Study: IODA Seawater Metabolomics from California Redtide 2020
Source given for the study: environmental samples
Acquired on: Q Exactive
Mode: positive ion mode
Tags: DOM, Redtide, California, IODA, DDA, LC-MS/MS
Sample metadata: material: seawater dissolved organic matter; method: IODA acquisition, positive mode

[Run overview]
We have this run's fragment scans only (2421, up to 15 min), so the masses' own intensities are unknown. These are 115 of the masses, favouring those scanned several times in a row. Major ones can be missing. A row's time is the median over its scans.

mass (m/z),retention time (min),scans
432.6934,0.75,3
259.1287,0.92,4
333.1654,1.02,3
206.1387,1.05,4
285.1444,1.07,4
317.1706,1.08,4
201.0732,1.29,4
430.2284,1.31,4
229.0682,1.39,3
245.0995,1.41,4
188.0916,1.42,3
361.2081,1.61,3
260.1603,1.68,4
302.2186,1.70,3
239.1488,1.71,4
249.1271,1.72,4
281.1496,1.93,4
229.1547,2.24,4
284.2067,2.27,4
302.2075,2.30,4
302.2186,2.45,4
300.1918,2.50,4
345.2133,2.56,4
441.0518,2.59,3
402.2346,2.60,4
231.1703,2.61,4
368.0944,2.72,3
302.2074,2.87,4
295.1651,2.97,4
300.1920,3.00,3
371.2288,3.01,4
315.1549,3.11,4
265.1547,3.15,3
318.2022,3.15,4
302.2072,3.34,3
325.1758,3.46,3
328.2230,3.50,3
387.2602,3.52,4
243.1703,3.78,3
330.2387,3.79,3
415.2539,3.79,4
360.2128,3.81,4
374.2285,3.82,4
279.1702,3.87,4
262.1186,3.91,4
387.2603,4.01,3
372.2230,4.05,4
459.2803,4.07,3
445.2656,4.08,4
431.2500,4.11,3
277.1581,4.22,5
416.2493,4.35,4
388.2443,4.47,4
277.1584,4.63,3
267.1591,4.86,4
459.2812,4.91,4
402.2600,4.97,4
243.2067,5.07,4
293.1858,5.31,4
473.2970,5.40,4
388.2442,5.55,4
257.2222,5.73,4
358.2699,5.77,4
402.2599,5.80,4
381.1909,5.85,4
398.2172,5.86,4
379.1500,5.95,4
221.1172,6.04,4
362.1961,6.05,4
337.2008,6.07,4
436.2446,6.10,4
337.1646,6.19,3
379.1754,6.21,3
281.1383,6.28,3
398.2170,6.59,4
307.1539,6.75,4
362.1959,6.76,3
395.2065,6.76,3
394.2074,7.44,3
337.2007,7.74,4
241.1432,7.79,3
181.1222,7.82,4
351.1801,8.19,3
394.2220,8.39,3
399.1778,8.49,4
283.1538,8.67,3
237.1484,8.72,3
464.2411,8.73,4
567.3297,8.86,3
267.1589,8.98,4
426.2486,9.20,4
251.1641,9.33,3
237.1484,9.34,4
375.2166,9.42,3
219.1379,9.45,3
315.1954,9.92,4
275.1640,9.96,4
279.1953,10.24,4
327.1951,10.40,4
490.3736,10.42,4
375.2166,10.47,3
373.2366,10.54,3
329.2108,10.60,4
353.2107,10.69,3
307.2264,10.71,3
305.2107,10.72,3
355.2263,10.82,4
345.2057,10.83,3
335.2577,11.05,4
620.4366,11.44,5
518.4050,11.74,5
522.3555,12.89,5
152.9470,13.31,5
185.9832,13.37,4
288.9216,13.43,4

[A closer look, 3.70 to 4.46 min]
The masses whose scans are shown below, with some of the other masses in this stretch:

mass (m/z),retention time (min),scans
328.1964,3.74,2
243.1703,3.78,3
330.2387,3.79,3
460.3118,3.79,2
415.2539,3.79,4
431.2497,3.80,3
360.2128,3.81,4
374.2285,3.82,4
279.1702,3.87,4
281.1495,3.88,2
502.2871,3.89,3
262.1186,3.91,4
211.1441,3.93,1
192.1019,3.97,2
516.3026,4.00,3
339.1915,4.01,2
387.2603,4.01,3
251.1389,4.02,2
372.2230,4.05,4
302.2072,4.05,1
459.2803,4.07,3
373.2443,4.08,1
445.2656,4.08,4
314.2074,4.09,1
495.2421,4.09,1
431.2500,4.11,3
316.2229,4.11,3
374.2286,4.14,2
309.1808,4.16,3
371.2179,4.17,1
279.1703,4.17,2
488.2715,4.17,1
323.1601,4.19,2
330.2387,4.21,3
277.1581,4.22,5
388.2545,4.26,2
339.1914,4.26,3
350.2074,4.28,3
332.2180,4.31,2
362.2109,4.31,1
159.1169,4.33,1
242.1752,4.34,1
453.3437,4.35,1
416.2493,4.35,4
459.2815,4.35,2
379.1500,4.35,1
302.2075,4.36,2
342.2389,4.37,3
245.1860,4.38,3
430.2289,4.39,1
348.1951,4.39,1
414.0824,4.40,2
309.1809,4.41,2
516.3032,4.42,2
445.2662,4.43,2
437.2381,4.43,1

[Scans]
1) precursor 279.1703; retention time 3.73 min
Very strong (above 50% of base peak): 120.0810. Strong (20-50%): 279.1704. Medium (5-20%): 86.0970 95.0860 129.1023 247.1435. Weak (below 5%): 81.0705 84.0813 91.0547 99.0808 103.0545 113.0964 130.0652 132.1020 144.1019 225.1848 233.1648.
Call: Tentatively H-Phe-Leu-OH, CC(C)CC(NC(=O)C(N)Cc1ccccc1)C(=O)O or a related isomer (C15H22N2O3, [M+H]+). Class: Carboxylic acids and derivatives.
Peak formulas, by exact mass:
  81.0705 = C6H9+
  84.0813 = C5H10N+
  86.0970 = C5H12N+
  95.0860 = C7H11+
  113.0964 = C7H13O+
  120.0810 = C8H10N+
  129.1023 = C6H13N2O+
  132.1020 = C6H14NO2+
  247.1435 = C14H19N2O2+ loss of CH4O
  279.1704 = precursor

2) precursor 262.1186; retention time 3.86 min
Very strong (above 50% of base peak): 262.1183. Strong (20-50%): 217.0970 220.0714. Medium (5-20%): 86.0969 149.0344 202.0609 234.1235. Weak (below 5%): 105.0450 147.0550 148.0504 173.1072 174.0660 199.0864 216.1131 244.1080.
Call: Neutral formula C13H15N3O3 ([M+H]+); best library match Imazapyr, SMILES c1ccc(C(=O)O)c(C2=NC(C)(C(C)C)C(=O)N2)n1.
Peak formulas, by exact mass:
  86.0969 = C5H12N+
  105.0450 = C6H5N2+
  147.0550 = C8H7N2O+
  148.0504 = C7H6N3O+
  149.0344 = C7H5N2O2+
  173.1072 = C11H13N2+ loss of C2H3NO3
  174.0660 = C9H8N3O+ loss of C4H8O2
  199.0864 = C12H11N2O+ loss of CH5NO2
  202.0609 = C10H8N3O2+ loss of C3H8O
  216.1131 = C12H14N3O+ loss of CH2O2
  217.0970 = C12H13N2O2+ loss of CH3NO
  220.0714 = C10H10N3O3+ loss of C3H6
  234.1235 = C12H16N3O2+ loss of CO
  244.1080 = C13H14N3O2+ loss of H2O
  262.1183 = precursor

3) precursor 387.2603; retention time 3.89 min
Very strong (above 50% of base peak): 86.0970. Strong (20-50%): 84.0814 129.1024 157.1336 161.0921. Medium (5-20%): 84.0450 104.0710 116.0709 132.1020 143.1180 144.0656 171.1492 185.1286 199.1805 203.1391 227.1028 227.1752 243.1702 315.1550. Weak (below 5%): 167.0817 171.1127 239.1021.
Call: Ion C18H35N4O5+, likely [M+H]+ of C18H34N4O5; structure open.
Peak formulas, by exact mass:
  84.0450 = C4H6NO+
  84.0814 = C5H10N+
  86.0970 = C5H12N+
  104.0710 = C4H10NO2+
  116.0709 = C5H10NO2+
  129.1024 = C6H13N2O+
  132.1020 = C6H14NO2+
  143.1180 = C7H15N2O+
  144.0656 = C6H10NO3+
  157.1336 = C8H17N2O+
  161.0921 = C6H13N2O3+
  167.0817 = C8H11N2O2+
  171.1127 = C8H15N2O2+
  171.1492 = C9H19N2O+
  185.1286 = C9H17N2O2+
  199.1805 = C11H23N2O+
  203.1391 = C9H19N2O3+
  227.1028 = C10H15N2O4+
  227.1752 = C12H23N2O2+
  243.1702 = C12H23N2O3+

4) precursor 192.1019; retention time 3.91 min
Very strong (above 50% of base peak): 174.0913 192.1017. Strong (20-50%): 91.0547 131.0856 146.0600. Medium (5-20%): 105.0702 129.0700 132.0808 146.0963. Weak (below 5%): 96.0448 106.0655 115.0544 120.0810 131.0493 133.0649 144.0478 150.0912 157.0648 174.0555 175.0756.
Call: Ion formula C11H14NO2+; adduct and structure open.
Peak formulas, by exact mass:
  91.0547 = C7H7+
  105.0702 = C8H9+ loss of C3H5NO2
  115.0544 = C9H7+ loss of C2H7NO2
  129.0700 = C10H9+ loss of CH5NO2
  132.0808 = C9H10N+ loss of C2H4O2
  146.0600 = C9H8NO+ loss of C2H6O
  146.0963 = C10H12N+ loss of CH2O2
  150.0912 = C9H12NO+ loss of C2H2O
  157.0648 = C11H9O+ loss of H2O + NH3
  174.0913 = C11H12NO+ loss of H2O
  192.1017 = precursor

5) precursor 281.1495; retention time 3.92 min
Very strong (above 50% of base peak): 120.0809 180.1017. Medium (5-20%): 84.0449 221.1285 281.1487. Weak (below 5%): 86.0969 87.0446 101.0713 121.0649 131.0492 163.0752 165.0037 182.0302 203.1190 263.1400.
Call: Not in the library, but it fragments like 3-amino-4-((1-methoxy-1-oxo-3-phenylpropan-2-yl)amino)-2-oxobutanoic acid (COC(=O)C(Cc1ccccc1)NCC(N)C(=O)C(=O)O) offset by -13.9793 = +H2 -O. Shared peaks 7, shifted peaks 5. Likely C14H20N2O4, observed as [M+H]+. The link is tentative.
Peak formulas, by exact mass:
  84.0449 = C4H6NO+
  120.0809 = C8H10N+
  121.0649 = C8H9O+
  131.0492 = C9H7O+
  163.0752 = C10H11O2+
  180.1017 = C10H14NO2+
  203.1190 = C12H15N2O+ loss of C2H6O3
  221.1285 = C12H17N2O2+ loss of C2H4O2
  263.1400 = C14H19N2O3+ loss of H2O
  281.1487 = precursor

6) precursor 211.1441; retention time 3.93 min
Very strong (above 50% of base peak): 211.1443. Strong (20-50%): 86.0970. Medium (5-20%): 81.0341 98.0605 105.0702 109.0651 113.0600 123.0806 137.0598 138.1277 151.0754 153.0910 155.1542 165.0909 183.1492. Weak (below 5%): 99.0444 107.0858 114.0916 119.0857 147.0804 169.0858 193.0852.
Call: Ion C11H19N2O2+, likely [M+H]+ of C11H18N2O2; structure open. A better scan would help confirm this.
Peak formulas, by exact mass:
  81.0341 = C5H5O+
  86.0970 = C5H12N+
  98.0605 = C5H8NO+
  99.0444 = C5H7O2+
  105.0702 = C8H9+
  107.0858 = C8H11+
  109.0651 = C7H9O+
  113.0600 = C6H9O2+ loss of C5H10N2
  114.0916 = C6H12NO+ loss of C5H7NO
  119.0857 = C9H11+ loss of C2H8N2O2
  123.0806 = C8H11O+ loss of C3H8N2O
  137.0598 = C8H9O2+ loss of C3H10N2
  138.1277 = C9H16N+ loss of C2H3NO2
  147.0804 = C10H11O+
  151.0754 = C9H11O2+ loss of C2H8N2
  153.0910 = C9H13O2+ loss of C2H6N2
  155.1542 = C9H19N2+ loss of C2O2
  165.0909 = C10H13O2+ loss of CH6N2
  183.1492 = C10H19N2O+ loss of CO
  211.1443 = precursor

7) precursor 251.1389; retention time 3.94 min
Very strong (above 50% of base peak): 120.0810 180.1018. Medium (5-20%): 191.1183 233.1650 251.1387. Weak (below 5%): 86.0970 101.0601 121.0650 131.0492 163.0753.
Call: Ion formula C13H19N2O3+; adduct and structure open. Class: Carboxylic acids and derivatives.
Peak formulas, by exact mass:
  101.0601 = C5H9O2+
  120.0810 = C8H10N+
  163.0753 = C10H11O2+ loss of C3H8N2O
  180.1018 = C10H14NO2+ loss of C3H5NO
  191.1183 = C11H15N2O+ loss of C2H4O2
  251.1387 = precursor

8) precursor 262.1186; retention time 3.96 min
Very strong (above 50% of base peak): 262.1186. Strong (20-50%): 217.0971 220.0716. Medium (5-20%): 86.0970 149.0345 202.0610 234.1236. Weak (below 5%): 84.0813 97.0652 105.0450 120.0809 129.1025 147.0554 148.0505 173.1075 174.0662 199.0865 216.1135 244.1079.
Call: [M+H]+, C13H15N3O3, CC(C)C1(C)N=C(c2ncccc2C(=O)O)NC1=O, Imazapyr [level 2].
Peak formulas, by exact mass:
  86.0970 = C5H12N+
  97.0652 = C6H9O+
  105.0450 = C6H5N2+
  147.0554 = C8H7N2O+
  148.0505 = C7H6N3O+
  149.0345 = C7H5N2O2+
  173.1075 = C11H13N2+ loss of C2H3NO3
  174.0662 = C9H8N3O+ loss of C4H8O2
  199.0865 = C12H11N2O+ loss of CH5NO2
  202.0610 = C10H8N3O2+ loss of C3H8O
  216.1135 = C12H14N3O+ loss of CH2O2
  217.0971 = C12H13N2O2+ loss of CH3NO
  220.0716 = C10H10N3O3+ loss of C3H6
  234.1236 = C12H16N3O2+ loss of CO
  244.1079 = C13H14N3O2+ loss of H2O
  262.1186 = precursor

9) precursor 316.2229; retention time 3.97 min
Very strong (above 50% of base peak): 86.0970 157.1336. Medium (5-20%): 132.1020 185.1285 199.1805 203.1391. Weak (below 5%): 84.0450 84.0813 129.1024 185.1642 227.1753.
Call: Ion C15H30N3O4+, likely [M+H]+ of C15H29N3O4; structure open.
Peak formulas, by exact mass:
  84.0813 = C5H10N+
  86.0970 = C5H12N+
  132.1020 = C6H14NO2+
  157.1336 = C8H17N2O+
  185.1285 = C9H17N2O2+
  199.1805 = C11H23N2O+
  203.1391 = C9H19N2O3+
Chance of each structure for C15H29N3O4 [M+H]+:
  Ala-Ile-Ile, CCC(C)C(NC(=O)C(NC(=O)C(C)N)C(C)CC)C(=O)O 8%
  Ala-Ile-Leu, CCC(C)C(NC(=O)C(C)N)C(=O)NC(CC(C)C)C(=O)O 6%
  Ala-Leu-Ile, CCC(C)C(NC(=O)C(CC(C)C)NC(=O)C(C)N)C(=O)O 5%
  Ala-Leu-Leu, CC(C)CC(NC(=O)C(CC(C)C)NC(=O)C(C)N)C(=O)O 3%
  other 78%

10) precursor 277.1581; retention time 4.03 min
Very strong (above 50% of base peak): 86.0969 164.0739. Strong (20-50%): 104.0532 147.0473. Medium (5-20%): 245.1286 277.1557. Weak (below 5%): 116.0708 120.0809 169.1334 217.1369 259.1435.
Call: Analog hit: Leu-met | CSCCC(NC(=O)C(N)CC(C)C)C(=O)O | [M+H]+ | delta +14.0157 | +CH2. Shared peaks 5, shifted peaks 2. So [M+H]+ of C12H24N2O3S. Likely change: one more CH2 (methylated form or homolog). The link is tentative.
Peak formulas, by exact mass:
  86.0969 = C5H12N+
  104.0532 = C4H10NS+
  116.0708 = C5H10NO2+
  120.0809 = C8H10N+
  147.0473 = C6H11O2S+
  164.0739 = C6H14NO2S+
  169.1334 = C9H17N2O+
  277.1557 = precursor

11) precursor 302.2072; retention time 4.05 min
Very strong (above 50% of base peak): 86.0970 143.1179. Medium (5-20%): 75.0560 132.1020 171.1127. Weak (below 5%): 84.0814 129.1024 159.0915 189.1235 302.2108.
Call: Ion C14H28N3O4+, likely [M+H]+ of C14H27N3O4; structure open.
Peak formulas, by exact mass:
  75.0560 = C2H7N2O+
  86.0970 = C5H12N+
  132.1020 = C6H14NO2+
  143.1179 = C7H15N2O+
  171.1127 = C8H15N2O2+
  302.2108 = precursor
Chance of each structure for C14H27N3O4 [M+H]+:
  Gly-Ile-Ile, CCC(C)C(NC(=O)C(NC(=O)CN)C(C)CC)C(=O)O 17%
  Gly-Leu-Ile, CCC(C)C(NC(=O)C(CC(C)C)NC(=O)CN)C(=O)O 5%
  Gly-Ile-Leu, CCC(C)C(NC(=O)CN)C(=O)NC(CC(C)C)C(=O)O 4%
  other 74%

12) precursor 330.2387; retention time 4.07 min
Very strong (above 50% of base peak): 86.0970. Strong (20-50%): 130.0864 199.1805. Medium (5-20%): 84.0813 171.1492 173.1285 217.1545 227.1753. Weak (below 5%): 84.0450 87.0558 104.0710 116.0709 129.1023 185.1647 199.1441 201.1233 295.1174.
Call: Ion C16H32N3O4+, likely [M+H]+ of C16H31N3O4; structure open. Class: Polypeptides.
Peak formulas, by exact mass:
  84.0813 = C5H10N+
  86.0970 = C5H12N+
  129.1023 = C6H13N2O+
  130.0864 = C6H12NO2+
  171.1492 = C9H19N2O+
  173.1285 = C8H17N2O2+
  199.1805 = C11H23N2O+
  217.1545 = C10H21N2O3+
  227.1753 = C12H23N2O2+

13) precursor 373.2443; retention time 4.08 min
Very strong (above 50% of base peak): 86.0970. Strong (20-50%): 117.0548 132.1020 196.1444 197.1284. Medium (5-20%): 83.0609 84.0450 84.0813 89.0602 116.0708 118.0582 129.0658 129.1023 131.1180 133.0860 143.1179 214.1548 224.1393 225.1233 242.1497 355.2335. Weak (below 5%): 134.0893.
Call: Ion C17H33N4O5+, likely [M+H]+ of C17H32N4O5; structure open.
Peak formulas, by exact mass:
  83.0609 = C4H7N2+
  84.0450 = C4H6NO+
  84.0813 = C5H10N+
  86.0970 = C5H12N+
  116.0708 = C5H10NO2+
  117.0548 = C5H9O3+
  129.0658 = C5H9N2O2+
  129.1023 = C6H13N2O+
  131.1180 = C6H15N2O+
  132.1020 = C6H14NO2+
  143.1179 = C7H15N2O+
  196.1444 = C10H18N3O+
  197.1284 = C10H17N2O2+
  214.1548 = C10H20N3O2+
  224.1393 = C11H18N3O2+
  225.1233 = C11H17N2O3+
  242.1497 = C11H20N3O3+
  355.2335 = C17H31N4O4+ loss of H2O

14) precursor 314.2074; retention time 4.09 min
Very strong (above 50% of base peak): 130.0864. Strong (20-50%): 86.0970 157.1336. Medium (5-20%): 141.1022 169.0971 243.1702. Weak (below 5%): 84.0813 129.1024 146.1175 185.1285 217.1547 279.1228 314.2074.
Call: Ion C15H28N3O4+, likely [M+H]+ of C15H27N3O4; structure open.
Peak formulas, by exact mass:
  86.0970 = C5H12N+
  130.0864 = C6H12NO2+
  141.1022 = C7H13N2O+
  146.1175 = C7H16NO2+
  157.1336 = C8H17N2O+
  169.0971 = C8H13N2O2+
  185.1285 = C9H17N2O2+
  243.1702 = C12H23N2O3+ loss of C3H5NO
  314.2074 = precursor

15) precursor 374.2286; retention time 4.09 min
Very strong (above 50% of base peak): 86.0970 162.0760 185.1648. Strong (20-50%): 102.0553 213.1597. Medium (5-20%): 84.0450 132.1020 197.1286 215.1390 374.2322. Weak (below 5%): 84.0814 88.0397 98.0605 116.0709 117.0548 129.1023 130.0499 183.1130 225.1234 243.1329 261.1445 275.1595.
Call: Ion C17H32N3O6+, likely [M+H]+ of C17H31N3O6; structure open.
Peak formulas, by exact mass:
  84.0450 = C4H6NO+
  86.0970 = C5H12N+
  102.0553 = C4H8NO2+
  116.0709 = C5H10NO2+
  132.1020 = C6H14NO2+
  162.0760 = C6H12NO4+
  185.1648 = C10H21N2O+
  197.1286 = C10H17N2O2+
  213.1597 = C11H21N2O2+
  215.1390 = C10H19N2O3+
  275.1595 = C12H23N2O5+ loss of C5H9NO
  374.2322 = precursor

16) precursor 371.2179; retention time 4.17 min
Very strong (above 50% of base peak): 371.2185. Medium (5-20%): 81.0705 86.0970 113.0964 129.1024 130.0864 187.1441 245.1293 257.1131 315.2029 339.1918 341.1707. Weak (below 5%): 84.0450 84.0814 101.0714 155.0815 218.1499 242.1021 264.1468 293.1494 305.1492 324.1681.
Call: Tentative composition C18H31N2O6+. Another ion of the same compound would help confirm this.
Peak formulas, by exact mass:
  81.0705 = C6H9+
  84.0450 = C4H6NO+
  84.0814 = C5H10N+
  86.0970 = C5H12N+
  101.0714 = C4H9N2O+
  113.0964 = C7H13O+
  129.1024 = C6H13N2O+
  130.0864 = C6H12NO2+
  155.0815 = C7H11N2O2+
  187.1441 = C9H19N2O2+
  242.1021 = C11H16NO5+
  257.1131 = C11H17N2O5+
  264.1468 = C14H20N2O3+•
  293.1494 = C15H21N2O4+
  305.1492 = C16H21N2O4+
  324.1681 = C16H24N2O5+•
  339.1918 = C17H27N2O5+ loss of CH4O
  341.1707 = C16H25N2O6+ loss of C2H6
  371.2185 = precursor

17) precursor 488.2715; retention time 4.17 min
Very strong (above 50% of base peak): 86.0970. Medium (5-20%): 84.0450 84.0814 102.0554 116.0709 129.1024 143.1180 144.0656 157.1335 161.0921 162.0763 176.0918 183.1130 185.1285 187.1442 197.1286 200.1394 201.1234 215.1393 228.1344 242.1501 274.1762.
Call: Small ions: 162.0763 C6H12NO4+, 161.0921 C6H13N2O3+, 157.1335 C8H17N2O+, 144.0656 C6H10NO3+, 143.1180 C7H15N2O+, 129.1024 C6H13N2O+, 116.0709 C5H10NO2+, 102.0554 C4H8NO2+.

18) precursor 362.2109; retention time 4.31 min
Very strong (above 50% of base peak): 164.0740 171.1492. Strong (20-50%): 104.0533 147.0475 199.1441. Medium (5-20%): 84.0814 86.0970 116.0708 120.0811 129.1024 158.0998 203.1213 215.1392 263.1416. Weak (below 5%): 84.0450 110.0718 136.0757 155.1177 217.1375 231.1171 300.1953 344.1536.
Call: Ion C16H32N3O4S+, likely [M+H]+ of C16H31N3O4S; structure open.
Peak formulas, by exact mass:
  84.0814 = C5H10N+
  86.0970 = C5H12N+
  104.0533 = C4H10NS+
  116.0708 = C5H10NO2+
  120.0811 = C8H10N+
  129.1024 = C6H13N2O+
  147.0475 = C6H11O2S+
  158.0998 = C8H16NS+
  164.0740 = C6H14NO2S+
  171.1492 = C9H19N2O+
  199.1441 = C10H19N2O2+
  203.1213 = C9H19N2OS+
  215.1392 = C10H19N2O3+
  263.1416 = C11H23N2O3S+ loss of C5H9NO

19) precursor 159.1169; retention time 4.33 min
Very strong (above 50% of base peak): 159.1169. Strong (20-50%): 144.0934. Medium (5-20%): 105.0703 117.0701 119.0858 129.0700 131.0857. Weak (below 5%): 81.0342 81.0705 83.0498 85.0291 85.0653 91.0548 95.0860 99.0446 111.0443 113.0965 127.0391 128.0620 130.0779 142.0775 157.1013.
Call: Ion formula C12H15+; adduct and structure open.
Peak formulas, by exact mass:
  81.0705 = C6H9+ loss of C6H6
  91.0548 = C7H7+ loss of C5H8
  95.0860 = C7H11+ loss of C5H4
  105.0703 = C8H9+ loss of C4H6
  117.0701 = C9H9+ loss of C3H6
  119.0858 = C9H11+ loss of C3H4
  129.0700 = C10H9+ loss of C2H6
  144.0934 = C11H12+•
  159.1169 = precursor

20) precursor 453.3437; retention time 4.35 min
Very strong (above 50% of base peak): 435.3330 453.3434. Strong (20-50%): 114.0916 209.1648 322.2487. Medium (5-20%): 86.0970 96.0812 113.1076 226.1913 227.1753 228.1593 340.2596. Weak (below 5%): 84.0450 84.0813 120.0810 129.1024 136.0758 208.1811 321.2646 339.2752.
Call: Ion formula C24H45N4O4+; adduct and structure open. Class: Lactams.
Peak formulas, by exact mass:
  86.0970 = C5H12N+
  96.0812 = C6H10N+
  113.1076 = C6H13N2+
  114.0916 = C6H12NO+
  120.0810 = C8H10N+
  209.1648 = C12H21N2O+
  226.1913 = C12H24N3O+
  227.1753 = C12H23N2O2+
  228.1593 = C12H22NO3+
  322.2487 = C18H32N3O2+
  339.2752 = C18H35N4O2+
  340.2596 = C18H34N3O3+
  435.3330 = C24H43N4O3+ loss of H2O
  453.3434 = precursor

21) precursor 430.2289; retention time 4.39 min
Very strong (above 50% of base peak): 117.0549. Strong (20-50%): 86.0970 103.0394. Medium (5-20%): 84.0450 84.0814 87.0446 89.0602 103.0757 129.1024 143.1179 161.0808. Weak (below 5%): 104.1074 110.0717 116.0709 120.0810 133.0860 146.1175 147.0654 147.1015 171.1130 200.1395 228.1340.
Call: Small ions: 161.0808 C7H13O4+, 143.1179 C7H15N2O+, 129.1024 C6H13N2O+, 117.0549 C5H9O3+, 103.0757 C5H11O2+, 103.0394 C4H7O3+, 89.0602 C4H9O2+. Candidate ion formulas, none certain: C17H36NO11+, score 0.15.

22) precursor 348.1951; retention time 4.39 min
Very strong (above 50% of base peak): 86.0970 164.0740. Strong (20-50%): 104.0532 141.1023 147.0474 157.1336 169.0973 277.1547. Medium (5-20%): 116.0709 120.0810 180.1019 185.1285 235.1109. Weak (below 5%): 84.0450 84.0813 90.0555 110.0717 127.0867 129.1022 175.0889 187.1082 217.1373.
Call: Ion C15H30N3O4S+, likely [M+H]+ of C15H29N3O4S; structure open.
Peak formulas, by exact mass:
  86.0970 = C5H12N+
  104.0532 = C4H10NS+
  116.0709 = C5H10NO2+
  120.0810 = C8H10N+
  141.1023 = C7H13N2O+
  147.0474 = C6H11O2S+
  157.1336 = C8H17N2O+
  164.0740 = C6H14NO2S+
  169.0973 = C8H13N2O2+
  180.1019 = C10H14NO2+
  185.1285 = C9H17N2O2+
  235.1109 = C9H19N2O3S+

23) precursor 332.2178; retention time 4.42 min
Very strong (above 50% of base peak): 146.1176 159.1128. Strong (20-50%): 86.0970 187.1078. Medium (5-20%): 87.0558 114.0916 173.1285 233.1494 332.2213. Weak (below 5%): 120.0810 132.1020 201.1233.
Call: Ion C15H30N3O5+, likely [M+H]+ of C15H29N3O5; structure open.
Peak formulas, by exact mass:
  86.0970 = C5H12N+
  87.0558 = C3H7N2O+
  114.0916 = C6H12NO+
  146.1176 = C7H16NO2+
  159.1128 = C7H15N2O2+
  173.1285 = C8H17N2O2+
  187.1078 = C8H15N2O3+
  233.1494 = C10H21N2O4+ loss of C5H9NO
  332.2213 = precursor

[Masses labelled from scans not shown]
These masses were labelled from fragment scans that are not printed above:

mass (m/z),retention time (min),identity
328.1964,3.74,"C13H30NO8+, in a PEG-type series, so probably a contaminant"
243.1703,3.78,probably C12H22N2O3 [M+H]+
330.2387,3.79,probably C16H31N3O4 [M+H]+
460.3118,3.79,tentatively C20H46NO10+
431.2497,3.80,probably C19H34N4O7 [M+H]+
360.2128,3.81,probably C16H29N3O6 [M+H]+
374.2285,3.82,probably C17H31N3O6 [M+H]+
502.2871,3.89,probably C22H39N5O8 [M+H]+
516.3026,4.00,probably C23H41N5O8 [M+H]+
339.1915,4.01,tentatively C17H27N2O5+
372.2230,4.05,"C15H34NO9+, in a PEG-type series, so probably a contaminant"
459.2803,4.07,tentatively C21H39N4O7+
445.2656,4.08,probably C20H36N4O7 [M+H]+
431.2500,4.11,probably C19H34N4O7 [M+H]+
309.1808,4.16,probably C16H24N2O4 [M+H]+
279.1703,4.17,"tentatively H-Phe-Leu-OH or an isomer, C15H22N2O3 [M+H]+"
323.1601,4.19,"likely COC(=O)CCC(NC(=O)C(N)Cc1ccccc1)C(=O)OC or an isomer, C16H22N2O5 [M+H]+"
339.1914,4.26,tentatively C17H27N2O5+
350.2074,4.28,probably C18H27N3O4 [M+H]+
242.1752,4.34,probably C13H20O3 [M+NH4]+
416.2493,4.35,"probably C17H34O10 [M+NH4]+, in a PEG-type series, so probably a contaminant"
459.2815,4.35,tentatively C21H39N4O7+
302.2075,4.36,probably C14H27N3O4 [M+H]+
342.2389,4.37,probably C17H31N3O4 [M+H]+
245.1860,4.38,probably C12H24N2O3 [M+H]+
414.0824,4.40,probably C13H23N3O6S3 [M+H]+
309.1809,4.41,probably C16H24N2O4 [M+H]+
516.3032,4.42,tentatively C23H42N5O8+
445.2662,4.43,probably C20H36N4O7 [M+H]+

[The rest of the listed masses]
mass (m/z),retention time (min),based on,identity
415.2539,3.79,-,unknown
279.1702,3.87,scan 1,"tentatively H-Phe-Leu-OH or an isomer, C15H22N2O3 [M+H]+"
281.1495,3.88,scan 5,probably C14H20N2O4 [M+H]+
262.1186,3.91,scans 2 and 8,"putatively Imazapyr, C13H15N3O3 [M+H]+"
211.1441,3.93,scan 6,probably C11H18N2O2 [M+H]+
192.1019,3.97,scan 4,C11H14NO2+
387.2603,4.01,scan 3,probably C18H34N4O5 [M+H]+
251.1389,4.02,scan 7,C13H19N2O3+
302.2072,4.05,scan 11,probably C14H27N3O4 [M+H]+
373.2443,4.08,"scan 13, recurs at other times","probably C17H32N4O5 [M+H]+ (perhaps background, or a peak's tail)"
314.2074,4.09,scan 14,probably C15H27N3O4 [M+H]+
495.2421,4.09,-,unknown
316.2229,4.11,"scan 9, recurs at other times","probably C15H29N3O4 [M+H]+ (perhaps background, or a peak's tail)"
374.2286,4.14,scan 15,probably C17H31N3O6 [M+H]+
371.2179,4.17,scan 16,tentatively C18H31N2O6+
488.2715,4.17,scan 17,unknown
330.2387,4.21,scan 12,probably C16H31N3O4 [M+H]+
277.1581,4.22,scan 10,probably C12H24N2O3S [M+H]+
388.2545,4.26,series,"probably a PEG-type polymer or detergent, in a series with steps of C2H4O"
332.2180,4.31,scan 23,probably C15H29N3O5 [M+H]+
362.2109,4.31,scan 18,probably C16H31N3O4S [M+H]+
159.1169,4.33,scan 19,C12H15+
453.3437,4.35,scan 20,C24H45N4O4+
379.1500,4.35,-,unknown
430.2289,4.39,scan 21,unknown
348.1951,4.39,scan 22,probably C15H29N3O4S [M+H]+
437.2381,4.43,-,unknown